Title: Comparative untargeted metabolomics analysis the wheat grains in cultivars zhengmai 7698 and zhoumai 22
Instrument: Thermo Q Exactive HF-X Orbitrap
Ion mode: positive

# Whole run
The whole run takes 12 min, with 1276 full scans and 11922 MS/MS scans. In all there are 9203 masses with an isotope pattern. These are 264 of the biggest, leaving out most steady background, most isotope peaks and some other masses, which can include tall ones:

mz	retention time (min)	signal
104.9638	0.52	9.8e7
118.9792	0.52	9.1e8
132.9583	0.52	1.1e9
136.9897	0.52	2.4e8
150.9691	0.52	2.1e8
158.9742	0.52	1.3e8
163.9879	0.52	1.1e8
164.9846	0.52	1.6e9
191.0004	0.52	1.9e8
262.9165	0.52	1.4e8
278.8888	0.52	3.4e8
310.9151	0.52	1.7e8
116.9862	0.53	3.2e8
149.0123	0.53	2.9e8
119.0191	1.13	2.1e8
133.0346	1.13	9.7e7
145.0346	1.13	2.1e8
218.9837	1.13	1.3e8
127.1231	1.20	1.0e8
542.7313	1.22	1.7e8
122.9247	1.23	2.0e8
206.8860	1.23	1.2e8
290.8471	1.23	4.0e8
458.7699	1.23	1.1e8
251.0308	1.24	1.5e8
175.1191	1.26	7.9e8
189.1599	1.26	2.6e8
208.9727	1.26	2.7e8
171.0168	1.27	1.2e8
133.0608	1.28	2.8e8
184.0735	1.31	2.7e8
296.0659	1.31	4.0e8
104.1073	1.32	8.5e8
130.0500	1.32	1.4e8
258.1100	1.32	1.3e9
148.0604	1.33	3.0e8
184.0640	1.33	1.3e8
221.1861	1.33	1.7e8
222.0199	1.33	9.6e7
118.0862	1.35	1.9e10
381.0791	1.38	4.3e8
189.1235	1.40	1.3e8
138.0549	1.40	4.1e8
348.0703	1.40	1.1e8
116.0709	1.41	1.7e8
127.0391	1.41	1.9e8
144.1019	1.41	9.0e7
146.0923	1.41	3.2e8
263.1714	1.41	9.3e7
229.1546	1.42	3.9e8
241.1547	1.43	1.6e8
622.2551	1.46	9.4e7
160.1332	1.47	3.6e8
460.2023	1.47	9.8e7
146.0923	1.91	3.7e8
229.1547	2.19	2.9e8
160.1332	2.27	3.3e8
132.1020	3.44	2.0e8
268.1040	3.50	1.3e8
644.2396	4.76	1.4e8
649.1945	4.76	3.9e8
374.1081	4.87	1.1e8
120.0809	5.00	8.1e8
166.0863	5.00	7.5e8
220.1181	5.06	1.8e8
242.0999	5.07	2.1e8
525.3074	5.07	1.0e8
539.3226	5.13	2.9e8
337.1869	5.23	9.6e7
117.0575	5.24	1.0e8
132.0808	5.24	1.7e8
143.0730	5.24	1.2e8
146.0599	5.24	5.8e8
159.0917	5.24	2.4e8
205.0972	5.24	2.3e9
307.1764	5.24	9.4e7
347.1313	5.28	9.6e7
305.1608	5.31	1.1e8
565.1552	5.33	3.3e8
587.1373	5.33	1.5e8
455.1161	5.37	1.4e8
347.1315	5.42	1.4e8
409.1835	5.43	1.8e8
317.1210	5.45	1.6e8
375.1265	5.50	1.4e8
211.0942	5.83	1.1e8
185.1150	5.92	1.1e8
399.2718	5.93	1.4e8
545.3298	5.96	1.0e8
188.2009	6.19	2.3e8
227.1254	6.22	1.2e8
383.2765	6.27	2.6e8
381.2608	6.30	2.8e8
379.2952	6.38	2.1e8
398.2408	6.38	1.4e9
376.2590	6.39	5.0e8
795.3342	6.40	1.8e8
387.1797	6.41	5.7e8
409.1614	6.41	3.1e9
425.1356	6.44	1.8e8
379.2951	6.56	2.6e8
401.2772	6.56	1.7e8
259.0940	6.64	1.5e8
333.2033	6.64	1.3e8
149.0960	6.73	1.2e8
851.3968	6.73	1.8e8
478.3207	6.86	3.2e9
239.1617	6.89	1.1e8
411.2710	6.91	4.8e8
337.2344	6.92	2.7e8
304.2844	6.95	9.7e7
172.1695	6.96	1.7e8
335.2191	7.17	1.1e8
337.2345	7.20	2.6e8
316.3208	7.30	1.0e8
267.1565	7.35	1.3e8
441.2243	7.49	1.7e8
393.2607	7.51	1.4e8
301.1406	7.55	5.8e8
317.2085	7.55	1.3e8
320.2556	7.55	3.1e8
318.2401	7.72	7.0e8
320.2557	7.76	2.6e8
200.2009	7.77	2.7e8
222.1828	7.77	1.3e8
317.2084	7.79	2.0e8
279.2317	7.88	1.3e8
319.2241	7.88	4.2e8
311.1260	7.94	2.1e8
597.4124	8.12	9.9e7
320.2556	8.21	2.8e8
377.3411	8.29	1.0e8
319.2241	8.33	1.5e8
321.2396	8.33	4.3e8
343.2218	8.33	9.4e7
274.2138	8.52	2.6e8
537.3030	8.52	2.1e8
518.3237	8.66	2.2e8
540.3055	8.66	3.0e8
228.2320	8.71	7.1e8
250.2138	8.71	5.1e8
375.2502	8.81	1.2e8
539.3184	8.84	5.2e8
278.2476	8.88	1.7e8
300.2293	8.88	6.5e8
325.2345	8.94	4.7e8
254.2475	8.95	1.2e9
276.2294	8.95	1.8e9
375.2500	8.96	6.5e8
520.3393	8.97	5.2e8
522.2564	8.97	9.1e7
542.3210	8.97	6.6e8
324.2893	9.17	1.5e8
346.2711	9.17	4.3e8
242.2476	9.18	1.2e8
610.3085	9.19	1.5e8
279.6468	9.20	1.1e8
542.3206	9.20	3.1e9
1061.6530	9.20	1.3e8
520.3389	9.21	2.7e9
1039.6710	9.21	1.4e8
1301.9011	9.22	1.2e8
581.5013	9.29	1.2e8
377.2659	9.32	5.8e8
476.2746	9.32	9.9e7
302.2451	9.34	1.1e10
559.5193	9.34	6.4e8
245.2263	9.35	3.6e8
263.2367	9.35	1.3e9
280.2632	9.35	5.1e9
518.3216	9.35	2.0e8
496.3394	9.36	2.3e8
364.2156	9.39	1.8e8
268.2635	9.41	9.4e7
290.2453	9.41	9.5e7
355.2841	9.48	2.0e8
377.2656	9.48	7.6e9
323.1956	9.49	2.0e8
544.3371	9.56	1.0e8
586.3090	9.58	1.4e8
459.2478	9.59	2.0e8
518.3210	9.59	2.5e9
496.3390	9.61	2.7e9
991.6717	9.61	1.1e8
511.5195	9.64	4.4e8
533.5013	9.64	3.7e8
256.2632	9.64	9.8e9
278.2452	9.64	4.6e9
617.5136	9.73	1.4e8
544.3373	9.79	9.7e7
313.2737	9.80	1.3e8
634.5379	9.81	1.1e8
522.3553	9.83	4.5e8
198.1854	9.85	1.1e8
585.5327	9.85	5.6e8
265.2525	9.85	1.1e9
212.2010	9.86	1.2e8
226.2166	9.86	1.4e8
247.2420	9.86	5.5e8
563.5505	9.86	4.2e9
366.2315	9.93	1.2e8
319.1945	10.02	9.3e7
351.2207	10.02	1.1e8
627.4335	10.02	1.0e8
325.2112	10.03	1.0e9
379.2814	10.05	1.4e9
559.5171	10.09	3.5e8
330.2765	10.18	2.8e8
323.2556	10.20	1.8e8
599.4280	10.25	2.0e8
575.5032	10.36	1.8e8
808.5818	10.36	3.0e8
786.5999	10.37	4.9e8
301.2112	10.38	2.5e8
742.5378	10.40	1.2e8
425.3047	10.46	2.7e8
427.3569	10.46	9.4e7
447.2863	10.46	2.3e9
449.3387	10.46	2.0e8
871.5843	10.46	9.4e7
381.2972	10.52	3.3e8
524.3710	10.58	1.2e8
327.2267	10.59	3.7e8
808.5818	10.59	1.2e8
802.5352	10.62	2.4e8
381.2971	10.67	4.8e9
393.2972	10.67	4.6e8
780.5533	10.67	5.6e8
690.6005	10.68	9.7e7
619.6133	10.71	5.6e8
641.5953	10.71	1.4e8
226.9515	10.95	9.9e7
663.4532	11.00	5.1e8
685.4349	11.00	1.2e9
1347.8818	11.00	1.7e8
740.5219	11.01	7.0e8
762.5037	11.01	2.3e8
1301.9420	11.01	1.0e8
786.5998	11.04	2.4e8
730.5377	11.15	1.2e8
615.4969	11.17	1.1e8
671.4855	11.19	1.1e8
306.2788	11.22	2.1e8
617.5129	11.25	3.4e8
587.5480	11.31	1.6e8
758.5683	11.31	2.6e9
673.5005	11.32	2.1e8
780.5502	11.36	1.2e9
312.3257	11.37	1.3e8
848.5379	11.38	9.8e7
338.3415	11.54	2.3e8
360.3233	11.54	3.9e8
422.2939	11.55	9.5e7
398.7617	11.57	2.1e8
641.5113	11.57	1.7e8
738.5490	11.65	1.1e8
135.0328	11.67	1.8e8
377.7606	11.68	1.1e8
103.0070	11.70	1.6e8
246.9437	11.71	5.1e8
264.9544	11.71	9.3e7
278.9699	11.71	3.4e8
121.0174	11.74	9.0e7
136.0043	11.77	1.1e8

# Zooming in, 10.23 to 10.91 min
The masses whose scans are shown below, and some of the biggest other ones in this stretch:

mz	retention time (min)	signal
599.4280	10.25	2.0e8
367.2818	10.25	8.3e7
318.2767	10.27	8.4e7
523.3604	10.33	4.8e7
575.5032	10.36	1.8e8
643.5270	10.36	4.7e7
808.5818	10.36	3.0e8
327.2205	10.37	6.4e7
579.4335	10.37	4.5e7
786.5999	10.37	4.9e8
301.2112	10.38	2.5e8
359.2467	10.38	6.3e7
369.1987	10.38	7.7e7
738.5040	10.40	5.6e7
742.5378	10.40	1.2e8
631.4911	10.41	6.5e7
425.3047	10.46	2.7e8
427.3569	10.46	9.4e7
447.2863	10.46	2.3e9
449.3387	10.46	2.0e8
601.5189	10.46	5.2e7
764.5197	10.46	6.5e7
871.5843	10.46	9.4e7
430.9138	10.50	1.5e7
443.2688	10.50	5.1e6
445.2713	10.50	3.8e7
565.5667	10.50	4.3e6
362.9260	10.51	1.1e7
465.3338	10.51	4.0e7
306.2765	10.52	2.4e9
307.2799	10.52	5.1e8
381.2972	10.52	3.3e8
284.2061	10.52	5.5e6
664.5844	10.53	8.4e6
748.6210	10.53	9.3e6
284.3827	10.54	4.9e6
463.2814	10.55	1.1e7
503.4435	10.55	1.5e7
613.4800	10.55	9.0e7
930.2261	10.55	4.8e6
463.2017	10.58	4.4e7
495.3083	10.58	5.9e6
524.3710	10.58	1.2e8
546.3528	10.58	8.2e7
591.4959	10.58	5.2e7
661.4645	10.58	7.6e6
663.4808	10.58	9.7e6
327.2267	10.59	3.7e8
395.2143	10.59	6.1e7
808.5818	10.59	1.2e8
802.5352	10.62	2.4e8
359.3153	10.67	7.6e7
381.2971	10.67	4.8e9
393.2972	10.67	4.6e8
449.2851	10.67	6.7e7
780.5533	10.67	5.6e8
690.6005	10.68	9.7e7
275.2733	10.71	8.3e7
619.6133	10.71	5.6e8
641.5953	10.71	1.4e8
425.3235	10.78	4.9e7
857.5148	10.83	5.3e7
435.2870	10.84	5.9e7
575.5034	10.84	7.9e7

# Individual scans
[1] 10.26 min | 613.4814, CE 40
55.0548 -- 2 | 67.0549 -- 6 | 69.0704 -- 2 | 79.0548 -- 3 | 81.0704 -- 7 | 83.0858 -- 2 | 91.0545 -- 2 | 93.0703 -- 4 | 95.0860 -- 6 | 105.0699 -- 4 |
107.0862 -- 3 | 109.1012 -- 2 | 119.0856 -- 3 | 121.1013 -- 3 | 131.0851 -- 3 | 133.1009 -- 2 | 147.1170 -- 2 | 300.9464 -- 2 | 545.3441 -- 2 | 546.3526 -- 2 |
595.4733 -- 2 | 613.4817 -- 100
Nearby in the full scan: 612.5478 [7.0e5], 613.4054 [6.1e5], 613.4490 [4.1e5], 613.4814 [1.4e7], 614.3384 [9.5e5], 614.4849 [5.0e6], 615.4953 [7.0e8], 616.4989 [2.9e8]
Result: Likely formula C39H64O5 ([M+H]+, ion C39H65O5+). (p = 0.95). Likely class: Glycerolipids.
Peak assignments: 613.4817: C39H65O5+ precursor; 595.4733: C39H63O4+; 147.1170: C11H15+; 133.1009: C10H13+; 131.0851: C10H11+; 121.1013: C9H13+; 119.0856: C9H11+; 109.1012: C8H13+; 107.0862: C8H11+; 105.0699: C8H9+; 95.0860: C7H11+; 93.0703: C7H9+; 91.0545: C7H7+; 83.0858: C6H11+; 81.0704: C6H9+; 79.0548: C6H7+; 69.0704: C5H9+; 67.0549: C5H7+; 55.0548: C4H7+

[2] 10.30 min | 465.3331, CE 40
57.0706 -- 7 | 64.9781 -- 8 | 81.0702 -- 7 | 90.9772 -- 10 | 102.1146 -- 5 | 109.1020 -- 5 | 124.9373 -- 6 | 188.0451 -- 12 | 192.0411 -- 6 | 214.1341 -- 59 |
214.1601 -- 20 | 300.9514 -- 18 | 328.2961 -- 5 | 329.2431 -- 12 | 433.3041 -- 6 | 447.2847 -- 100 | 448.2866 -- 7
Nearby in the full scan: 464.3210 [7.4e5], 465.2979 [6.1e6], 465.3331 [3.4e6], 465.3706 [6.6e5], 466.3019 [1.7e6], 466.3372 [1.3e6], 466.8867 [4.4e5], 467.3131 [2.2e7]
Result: Tentative composition C29H46NaO3+. This ion alone may not settle the call. The spectrum may be mixed.

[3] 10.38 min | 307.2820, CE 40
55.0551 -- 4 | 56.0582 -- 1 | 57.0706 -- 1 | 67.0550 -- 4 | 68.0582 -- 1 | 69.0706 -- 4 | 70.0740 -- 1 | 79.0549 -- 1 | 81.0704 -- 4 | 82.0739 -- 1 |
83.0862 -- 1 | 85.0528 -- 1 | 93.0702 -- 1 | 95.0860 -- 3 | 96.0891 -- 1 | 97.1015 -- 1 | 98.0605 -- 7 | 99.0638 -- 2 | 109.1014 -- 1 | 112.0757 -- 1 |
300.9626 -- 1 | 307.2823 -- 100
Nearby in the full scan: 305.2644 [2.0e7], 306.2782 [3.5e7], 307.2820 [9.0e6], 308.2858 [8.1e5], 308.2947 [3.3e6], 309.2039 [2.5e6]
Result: Tentative composition C20H36NO+. The selected precursor is its M+1 isotope peak. (p = 0.85)

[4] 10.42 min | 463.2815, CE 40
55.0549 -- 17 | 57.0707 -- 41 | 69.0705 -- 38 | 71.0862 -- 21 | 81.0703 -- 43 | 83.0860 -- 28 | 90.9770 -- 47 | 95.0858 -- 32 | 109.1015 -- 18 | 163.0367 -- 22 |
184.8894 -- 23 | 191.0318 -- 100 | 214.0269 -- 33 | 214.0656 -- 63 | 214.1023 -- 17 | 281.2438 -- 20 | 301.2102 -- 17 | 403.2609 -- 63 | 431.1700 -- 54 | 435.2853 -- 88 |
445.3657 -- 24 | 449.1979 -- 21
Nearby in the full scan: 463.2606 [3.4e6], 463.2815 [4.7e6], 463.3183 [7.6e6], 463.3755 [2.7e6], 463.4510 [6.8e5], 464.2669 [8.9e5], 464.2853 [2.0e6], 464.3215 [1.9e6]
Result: Tentative composition C28H40NaO4+. This ion alone may not settle the call. (p = 0.87) The spectrum may be mixed.
Peak assignments: 403.2609: C26H36NaO2+; 191.0318: C8H8NaO4+; 163.0367: C7H8NaO3+; 109.1015: C8H13+; 95.0858: C7H11+; 83.0860: C6H11+; 81.0703: C6H9+; 71.0862: C5H11+; 69.0705: C5H9+; 57.0707: C4H9+; 55.0549: C4H7+

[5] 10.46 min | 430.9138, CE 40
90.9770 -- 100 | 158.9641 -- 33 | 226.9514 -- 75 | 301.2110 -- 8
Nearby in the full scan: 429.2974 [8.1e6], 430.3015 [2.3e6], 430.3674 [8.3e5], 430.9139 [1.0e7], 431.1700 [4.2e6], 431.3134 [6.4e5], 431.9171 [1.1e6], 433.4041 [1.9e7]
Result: Likely salt cluster ion. (p = 0.80)

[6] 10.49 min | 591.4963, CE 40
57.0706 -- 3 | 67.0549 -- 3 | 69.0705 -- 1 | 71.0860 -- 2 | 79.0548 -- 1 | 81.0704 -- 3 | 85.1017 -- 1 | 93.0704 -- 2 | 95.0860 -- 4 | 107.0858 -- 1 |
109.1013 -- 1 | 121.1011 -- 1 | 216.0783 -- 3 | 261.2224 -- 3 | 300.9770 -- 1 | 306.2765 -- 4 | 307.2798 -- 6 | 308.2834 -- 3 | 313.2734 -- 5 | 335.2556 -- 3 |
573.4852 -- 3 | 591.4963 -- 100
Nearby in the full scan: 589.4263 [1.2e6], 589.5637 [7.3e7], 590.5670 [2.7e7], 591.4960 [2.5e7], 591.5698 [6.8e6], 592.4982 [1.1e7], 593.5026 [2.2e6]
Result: Likely formula C35H68O5 ([M+Na]+, ion C35H68NaO5+). (p = 0.92). Likely class: Glycerolipids. A better scan would help confirm this.
Peak assignments: 591.4963: C35H68NaO5+ precursor; 573.4852: C35H66NaO4+; 335.2556: C19H36NaO3+; 313.2734: C19H37O3+; 261.2224: C18H29O+; 121.1011: C9H13+; 109.1013: C8H13+; 107.0858: C8H11+; 95.0860: C7H11+; 93.0704: C7H9+; 85.1017: C6H13+; 81.0704: C6H9+; 79.0548: C6H7+; 71.0860: C5H11+; 69.0705: C5H9+; 67.0549: C5H7+; 57.0706: C4H9+

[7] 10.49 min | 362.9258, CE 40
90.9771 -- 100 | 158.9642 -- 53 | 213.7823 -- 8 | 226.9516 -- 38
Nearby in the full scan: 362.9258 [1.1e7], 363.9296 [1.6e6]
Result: Likely salt cluster ion. (p = 0.80)

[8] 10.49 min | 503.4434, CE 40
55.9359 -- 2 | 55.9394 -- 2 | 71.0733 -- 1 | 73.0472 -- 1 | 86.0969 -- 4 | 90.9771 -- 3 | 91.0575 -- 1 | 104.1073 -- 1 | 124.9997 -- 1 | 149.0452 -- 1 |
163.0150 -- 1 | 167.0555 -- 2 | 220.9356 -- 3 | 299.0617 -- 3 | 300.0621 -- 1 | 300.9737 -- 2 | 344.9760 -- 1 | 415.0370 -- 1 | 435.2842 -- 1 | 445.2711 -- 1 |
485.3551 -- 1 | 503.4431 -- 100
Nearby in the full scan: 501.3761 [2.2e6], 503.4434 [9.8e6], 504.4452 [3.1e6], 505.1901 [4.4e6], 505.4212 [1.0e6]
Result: Likely siloxane background ion. A better scan would help confirm this. (p = 0.93)

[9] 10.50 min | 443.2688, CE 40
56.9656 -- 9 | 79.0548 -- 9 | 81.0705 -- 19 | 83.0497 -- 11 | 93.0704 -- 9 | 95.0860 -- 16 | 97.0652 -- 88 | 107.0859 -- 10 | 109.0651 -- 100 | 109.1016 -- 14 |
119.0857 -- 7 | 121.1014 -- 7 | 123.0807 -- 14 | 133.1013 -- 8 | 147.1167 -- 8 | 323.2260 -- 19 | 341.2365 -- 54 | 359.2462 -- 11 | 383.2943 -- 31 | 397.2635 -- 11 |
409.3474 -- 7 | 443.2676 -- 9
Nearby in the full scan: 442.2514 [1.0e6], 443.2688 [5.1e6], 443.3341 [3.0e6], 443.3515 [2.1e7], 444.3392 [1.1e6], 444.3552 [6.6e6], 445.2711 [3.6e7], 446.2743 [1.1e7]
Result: Candidate ion formulas, none certain: C29H35N2O2+, score 0.85; C20H45O6P2+, score 0.15. The first would be C29H34N2O2 as [M+H]+. If C29H35N2O2+: assigned product ions: 397.2635 C28H33N2+, 147.1167 C11H15+, 133.1013 C10H13+, 123.0807 C8H11O+, 121.1014 C9H13+, 119.0857 C9H11+, 109.1016 C8H13+, 109.0651 C7H9O+, 107.0859 C8H11+, 97.0652 C6H9O+, 95.0860 C7H11+, 93.0704 C7H9+, 83.0497 C5H7O+, 81.0705 C6H9+, 79.0548 C6H7+. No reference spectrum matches. The spectrum may be mixed.

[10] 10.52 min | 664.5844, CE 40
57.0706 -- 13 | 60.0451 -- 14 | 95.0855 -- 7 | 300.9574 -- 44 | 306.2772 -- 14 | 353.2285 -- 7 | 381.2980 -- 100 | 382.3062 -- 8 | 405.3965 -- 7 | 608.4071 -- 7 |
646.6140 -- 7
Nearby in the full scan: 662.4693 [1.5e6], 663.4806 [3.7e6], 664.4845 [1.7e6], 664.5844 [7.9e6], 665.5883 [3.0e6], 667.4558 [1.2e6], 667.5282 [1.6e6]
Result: Low-mass fragments fit 95.0855 C7H11+, 60.0451 C2H6NO+, 57.0706 C4H9+. No formula scored well. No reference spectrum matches.

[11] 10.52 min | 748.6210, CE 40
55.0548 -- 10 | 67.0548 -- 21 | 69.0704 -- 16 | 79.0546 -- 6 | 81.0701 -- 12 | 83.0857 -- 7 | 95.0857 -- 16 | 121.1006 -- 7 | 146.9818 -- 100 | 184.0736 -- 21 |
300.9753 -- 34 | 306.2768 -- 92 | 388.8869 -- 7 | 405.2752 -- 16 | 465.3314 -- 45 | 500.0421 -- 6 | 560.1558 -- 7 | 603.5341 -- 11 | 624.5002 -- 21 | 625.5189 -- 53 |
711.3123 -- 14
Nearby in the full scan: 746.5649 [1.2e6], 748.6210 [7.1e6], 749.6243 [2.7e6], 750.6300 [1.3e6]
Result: Low-mass fragments fit 95.0857 C7H11+, 83.0857 C6H11+, 81.0701 C6H9+, 79.0546 C6H7+, 69.0704 C5H9+, 67.0548 C5H7+, 55.0548 C4H7+. No formula scored well. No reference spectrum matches.

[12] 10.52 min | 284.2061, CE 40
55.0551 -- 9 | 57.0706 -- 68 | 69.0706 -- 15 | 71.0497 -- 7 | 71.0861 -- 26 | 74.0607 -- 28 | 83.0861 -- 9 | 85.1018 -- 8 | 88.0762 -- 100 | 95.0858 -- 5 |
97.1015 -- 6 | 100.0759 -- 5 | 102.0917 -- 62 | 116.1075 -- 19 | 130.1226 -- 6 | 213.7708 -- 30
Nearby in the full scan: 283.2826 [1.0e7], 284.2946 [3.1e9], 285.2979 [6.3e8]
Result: Low-mass fragments fit 116.1075 C6H14NO+, 102.0917 C5H12NO+, 100.0759 C5H10NO+, 97.1015 C7H13+, 95.0858 C7H11+, 88.0762 C4H10NO+, 85.1018 C6H13+, 83.0861 C6H11+, 74.0607 C3H8NO+, 71.0861 C5H11+, 71.0497 C4H7O+, 69.0706 C5H9+, 57.0706 C4H9+. No formula scored well. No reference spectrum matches. The spectrum may be mixed.

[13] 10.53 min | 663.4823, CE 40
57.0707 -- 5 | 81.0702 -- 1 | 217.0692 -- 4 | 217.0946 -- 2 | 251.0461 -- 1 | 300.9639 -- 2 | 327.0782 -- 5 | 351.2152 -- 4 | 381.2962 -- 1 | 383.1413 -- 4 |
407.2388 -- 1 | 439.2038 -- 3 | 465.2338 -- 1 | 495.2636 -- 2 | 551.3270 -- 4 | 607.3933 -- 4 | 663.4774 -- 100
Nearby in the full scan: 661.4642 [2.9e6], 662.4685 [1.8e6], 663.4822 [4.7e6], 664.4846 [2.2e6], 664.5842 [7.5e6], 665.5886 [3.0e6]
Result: Low-mass fragments fit 81.0702 C6H9+, 57.0707 C4H9+. No formula scored well. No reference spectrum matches.

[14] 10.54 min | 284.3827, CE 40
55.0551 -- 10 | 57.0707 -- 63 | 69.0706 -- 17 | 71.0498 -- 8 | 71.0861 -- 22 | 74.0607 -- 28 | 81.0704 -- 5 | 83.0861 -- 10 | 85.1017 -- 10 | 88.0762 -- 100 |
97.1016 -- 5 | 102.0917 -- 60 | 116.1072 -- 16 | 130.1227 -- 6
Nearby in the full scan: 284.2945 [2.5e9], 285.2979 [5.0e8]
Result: Low-mass fragments fit 83.0861 C6H11+, 81.0704 C6H9+, 74.0607 C3H8NO+, 71.0861 C5H11+, 71.0498 C4H7O+, 69.0706 C5H9+, 57.0707 C4H9+. No formula scored well. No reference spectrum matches. The spectrum may be mixed.

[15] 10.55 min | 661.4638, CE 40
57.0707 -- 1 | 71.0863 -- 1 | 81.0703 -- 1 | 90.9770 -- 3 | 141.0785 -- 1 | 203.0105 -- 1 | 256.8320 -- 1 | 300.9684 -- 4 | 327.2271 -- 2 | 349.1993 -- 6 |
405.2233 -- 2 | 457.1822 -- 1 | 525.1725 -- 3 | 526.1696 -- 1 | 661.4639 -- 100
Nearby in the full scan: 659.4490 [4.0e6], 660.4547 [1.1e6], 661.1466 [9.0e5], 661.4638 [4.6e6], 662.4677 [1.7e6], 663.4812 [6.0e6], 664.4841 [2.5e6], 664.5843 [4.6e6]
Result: Likely formula C37H66O8 ([M+Na]+, ion C37H66NaO8+).

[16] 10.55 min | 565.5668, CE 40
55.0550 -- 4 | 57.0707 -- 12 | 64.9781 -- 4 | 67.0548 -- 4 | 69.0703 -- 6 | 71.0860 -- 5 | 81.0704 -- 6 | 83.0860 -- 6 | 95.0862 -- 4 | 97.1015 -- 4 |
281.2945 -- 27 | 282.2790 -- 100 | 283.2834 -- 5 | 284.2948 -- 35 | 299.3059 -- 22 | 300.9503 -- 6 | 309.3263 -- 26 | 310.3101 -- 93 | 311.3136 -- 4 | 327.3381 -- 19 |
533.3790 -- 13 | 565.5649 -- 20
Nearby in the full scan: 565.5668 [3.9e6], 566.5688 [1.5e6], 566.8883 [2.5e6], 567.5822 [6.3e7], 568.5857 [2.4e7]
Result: Tentatively N-[2-(hexadecanoylamino)ethyl]octadecanamide, CCCCCCCCCCCCCCCCCC(=O)NCCNC(=O)CCCCCCCCCCCCCCC or a related isomer (C36H72N2O2, [M+H]+). (p = 0.52).
Peak assignments: 565.5649: C36H73N2O2+ precursor; 327.3381: C20H43N2O+; 310.3101: C20H40NO+; 309.3263: C20H41N2+; 299.3059: C18H39N2O+; 284.2948: C18H38NO+; 282.2790: C18H36NO+; 97.1015: C7H13+; 95.0862: C7H11+; 83.0860: C6H11+; 81.0704: C6H9+; 71.0860: C5H11+; 69.0703: C5H9+; 67.0548: C5H7+; 57.0707: C4H9+; 55.0550: C4H7+
Chance of each structure for C36H72N2O2 [M+H]+: 41% N-[2-(hexadecanoylamino)ethyl]octadecanamide, CCCCCCCCCCCCCCCCCC(=O)NCCNC(=O)CCCCCCCCCCCCCCC; 59% not listed

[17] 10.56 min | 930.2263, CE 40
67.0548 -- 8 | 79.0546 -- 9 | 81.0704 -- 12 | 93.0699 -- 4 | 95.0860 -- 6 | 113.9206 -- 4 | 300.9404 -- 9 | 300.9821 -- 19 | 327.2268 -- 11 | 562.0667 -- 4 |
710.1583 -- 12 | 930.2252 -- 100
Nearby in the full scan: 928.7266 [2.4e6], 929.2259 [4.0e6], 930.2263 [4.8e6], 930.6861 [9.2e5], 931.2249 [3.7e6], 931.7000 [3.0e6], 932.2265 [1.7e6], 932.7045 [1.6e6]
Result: Low-mass fragments fit 95.0860 C7H11+, 93.0699 C7H9+, 81.0704 C6H9+, 79.0546 C6H7+, 67.0548 C5H7+. No formula scored well. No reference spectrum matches.

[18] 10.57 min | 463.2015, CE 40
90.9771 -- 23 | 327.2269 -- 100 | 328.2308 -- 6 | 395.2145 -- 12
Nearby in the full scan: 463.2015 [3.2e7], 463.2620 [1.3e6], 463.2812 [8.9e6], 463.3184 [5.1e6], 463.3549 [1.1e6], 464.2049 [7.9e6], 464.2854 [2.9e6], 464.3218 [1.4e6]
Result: No formula scored well. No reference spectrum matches.

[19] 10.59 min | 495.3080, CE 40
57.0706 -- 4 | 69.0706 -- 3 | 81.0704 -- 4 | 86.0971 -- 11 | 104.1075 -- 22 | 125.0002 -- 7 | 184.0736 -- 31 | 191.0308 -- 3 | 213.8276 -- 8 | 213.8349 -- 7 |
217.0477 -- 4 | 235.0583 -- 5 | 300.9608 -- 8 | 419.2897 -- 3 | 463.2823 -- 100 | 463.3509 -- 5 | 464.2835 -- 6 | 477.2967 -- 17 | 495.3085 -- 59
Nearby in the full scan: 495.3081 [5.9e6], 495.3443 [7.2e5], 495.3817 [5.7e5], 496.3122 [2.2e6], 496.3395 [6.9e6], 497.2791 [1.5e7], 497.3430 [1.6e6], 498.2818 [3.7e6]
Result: Precursor loses CH4O to 463.2823. Low-mass fragments fit 104.1075 C5H14NO+, 86.0971 C5H12N+. Possible markers: 104.1075 (choline). Candidate ion formulas, none certain: C26H43N2O7+, score 0.14. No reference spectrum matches.

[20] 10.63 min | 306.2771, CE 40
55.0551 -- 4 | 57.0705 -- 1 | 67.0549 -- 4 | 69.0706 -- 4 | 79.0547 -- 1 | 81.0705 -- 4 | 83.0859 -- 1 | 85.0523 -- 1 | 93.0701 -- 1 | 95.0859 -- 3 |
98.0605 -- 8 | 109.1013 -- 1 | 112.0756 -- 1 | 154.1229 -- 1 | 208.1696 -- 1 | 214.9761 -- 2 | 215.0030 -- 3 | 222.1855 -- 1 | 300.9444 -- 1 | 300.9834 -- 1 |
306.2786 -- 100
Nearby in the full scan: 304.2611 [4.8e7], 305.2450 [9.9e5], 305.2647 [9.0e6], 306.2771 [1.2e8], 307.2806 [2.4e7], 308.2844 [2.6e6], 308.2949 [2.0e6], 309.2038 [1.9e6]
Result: Low-mass fragments fit 98.0605 C5H8NO+, 95.0859 C7H11+, 93.0701 C7H9+, 83.0859 C6H11+, 81.0705 C6H9+, 79.0547 C6H7+, 69.0706 C5H9+, 67.0549 C5H7+, 57.0705 C4H9+, 55.0551 C4H7+. Candidate ion formulas, none certain: C18H37NNaO+, score 0.10. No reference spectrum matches.

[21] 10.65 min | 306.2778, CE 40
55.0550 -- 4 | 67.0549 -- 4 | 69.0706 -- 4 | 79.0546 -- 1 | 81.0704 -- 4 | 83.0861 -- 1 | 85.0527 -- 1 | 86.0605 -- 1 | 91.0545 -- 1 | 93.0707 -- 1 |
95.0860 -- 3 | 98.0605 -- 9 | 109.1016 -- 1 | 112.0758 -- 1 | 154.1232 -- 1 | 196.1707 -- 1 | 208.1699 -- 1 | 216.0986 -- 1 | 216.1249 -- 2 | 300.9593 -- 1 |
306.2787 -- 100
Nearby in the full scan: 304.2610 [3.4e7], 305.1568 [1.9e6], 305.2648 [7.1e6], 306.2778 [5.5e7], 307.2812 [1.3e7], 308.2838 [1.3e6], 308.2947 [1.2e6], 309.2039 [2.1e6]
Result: Likely formula C20H35NO ([M+H]+, ion C20H36NO+). (p = 0.73).
Peak assignments: 306.2787: C20H36NO+ precursor; 208.1699: C13H22NO+; 196.1707: C12H22NO+; 154.1232: C9H16NO+; 112.0758: C6H10NO+; 109.1016: C8H13+; 98.0605: C5H8NO+; 95.0860: C7H11+; 93.0707: C7H9+; 91.0545: C7H7+; 86.0605: C4H8NO+; 83.0861: C6H11+; 81.0704: C6H9+; 79.0546: C6H7+; 69.0706: C5H9+; 67.0549: C5H7+; 55.0550: C4H7+

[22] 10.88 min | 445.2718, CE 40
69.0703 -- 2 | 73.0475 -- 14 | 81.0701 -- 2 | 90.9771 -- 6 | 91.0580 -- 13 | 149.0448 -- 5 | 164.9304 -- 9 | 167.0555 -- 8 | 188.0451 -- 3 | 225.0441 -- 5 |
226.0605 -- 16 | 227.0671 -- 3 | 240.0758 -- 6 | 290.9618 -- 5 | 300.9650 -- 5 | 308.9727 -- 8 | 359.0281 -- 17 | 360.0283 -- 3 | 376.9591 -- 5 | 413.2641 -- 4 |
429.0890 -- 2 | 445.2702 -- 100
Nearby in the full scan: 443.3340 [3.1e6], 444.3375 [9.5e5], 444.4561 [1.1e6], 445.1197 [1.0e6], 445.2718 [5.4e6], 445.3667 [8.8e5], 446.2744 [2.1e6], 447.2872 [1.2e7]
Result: Likely siloxane background ion. (p = 0.95)

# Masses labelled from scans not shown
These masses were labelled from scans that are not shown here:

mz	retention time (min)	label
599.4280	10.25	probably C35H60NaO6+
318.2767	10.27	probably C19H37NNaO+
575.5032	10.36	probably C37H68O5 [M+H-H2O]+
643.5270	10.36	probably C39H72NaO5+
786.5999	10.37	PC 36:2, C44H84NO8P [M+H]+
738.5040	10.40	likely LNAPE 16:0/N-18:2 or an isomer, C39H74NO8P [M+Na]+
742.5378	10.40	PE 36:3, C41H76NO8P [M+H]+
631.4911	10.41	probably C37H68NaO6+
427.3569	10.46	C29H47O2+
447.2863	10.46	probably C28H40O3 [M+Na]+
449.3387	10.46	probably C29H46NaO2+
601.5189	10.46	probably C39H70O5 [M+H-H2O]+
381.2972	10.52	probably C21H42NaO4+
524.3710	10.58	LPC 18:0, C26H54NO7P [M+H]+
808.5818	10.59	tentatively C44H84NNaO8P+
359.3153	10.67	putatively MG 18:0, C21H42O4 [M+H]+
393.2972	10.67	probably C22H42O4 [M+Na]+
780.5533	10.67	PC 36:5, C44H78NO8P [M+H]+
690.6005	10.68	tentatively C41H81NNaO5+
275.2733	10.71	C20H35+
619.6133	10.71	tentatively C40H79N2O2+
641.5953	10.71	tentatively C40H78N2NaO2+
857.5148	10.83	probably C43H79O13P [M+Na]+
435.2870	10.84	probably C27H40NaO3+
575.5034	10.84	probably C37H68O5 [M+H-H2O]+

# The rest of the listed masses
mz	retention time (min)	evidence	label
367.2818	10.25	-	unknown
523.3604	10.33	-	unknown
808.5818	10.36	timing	probably [M+Na]+ of the molecule that gives 786.5999 (PC 36:2)
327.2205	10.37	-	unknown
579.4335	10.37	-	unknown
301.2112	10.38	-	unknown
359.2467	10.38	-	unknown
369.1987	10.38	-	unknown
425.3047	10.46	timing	probably [M+H]+ of the molecule that gives 447.2863 (C28H40O3)
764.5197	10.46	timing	probably [M+Na]+ of the molecule that gives 742.5378 (PE 36:3)
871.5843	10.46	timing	probably [2M+Na]+ of the molecule that gives 447.2863 (C28H40O3)
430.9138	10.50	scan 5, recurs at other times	probably a salt cluster ion (perhaps background, or a peak's tail)
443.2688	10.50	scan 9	unknown
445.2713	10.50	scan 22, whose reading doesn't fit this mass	unknown
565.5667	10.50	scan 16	tentatively N-[2-(hexadecanoylamino)ethyl]octadecanamide or an isomer, C36H72N2O2 [M+H]+, usually a lab contaminant
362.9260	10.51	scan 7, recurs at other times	probably a salt cluster ion (perhaps background, or a peak's tail)
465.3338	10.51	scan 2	tentatively C29H46NaO3+ (the spectrum may be mixed)
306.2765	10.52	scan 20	unknown
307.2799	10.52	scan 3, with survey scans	probably an isotope peak of 306.2765
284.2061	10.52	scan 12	unknown
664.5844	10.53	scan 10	unknown
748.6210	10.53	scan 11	unknown
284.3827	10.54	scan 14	unknown
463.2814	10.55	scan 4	tentatively C28H40NaO4+ (the spectrum may be mixed)
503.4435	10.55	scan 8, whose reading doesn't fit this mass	unknown
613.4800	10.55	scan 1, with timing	probably C39H64O5 [M+H]+, though it may just be [M+2Na-H]+ of the molecule that gives 591.4959 (C35H68O5)
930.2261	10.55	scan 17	unknown
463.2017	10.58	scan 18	unknown
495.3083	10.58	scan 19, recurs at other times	unknown (perhaps background, or a peak's tail)
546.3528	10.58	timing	probably [M+Na]+ of the molecule that gives 524.3710 (LPC 18:0)
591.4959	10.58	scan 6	probably C35H68O5 [M+Na]+
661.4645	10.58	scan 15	probably C37H66O8 [M+Na]+
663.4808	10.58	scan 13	unknown
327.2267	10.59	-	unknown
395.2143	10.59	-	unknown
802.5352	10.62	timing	probably [M+Na]+ of the molecule that gives 780.5533 (PC 36:5)
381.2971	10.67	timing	probably [M+Na]+ of the molecule that gives 359.3153 (putatively MG 18:0)
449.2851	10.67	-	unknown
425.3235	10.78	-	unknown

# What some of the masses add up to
- At 10.37 min, 2 masses probably come from one molecule, PC 36:2 (C44H84NO8P): 786.5999 [M+H]+ and 808.5818 [M+Na]+.
- At 10.40 min, 2 masses probably come from one molecule, PE 36:3 (C41H76NO8P): 742.5378 [M+H]+ and 764.5197 [M+Na]+.
- At 10.46 min, 3 masses probably come from one molecule, C28H40O3: 447.2863 [M+Na]+, 425.3047 [M+H]+ and 871.5843 [2M+Na]+.
- At 10.58 min, 2 masses probably come from one molecule, LPC 18:0 (C26H54NO7P): 524.3710 [M+H]+ and 546.3528 [M+Na]+.
- At 10.67 min, 2 masses probably come from one molecule, PC 36:5 (C44H78NO8P): 780.5533 [M+H]+ and 802.5352 [M+Na]+.
- At 10.67 min, 2 masses probably come from one molecule, putatively MG 18:0 (C21H42O4): 359.3153 [M+H]+ and 381.2971 [M+Na]+.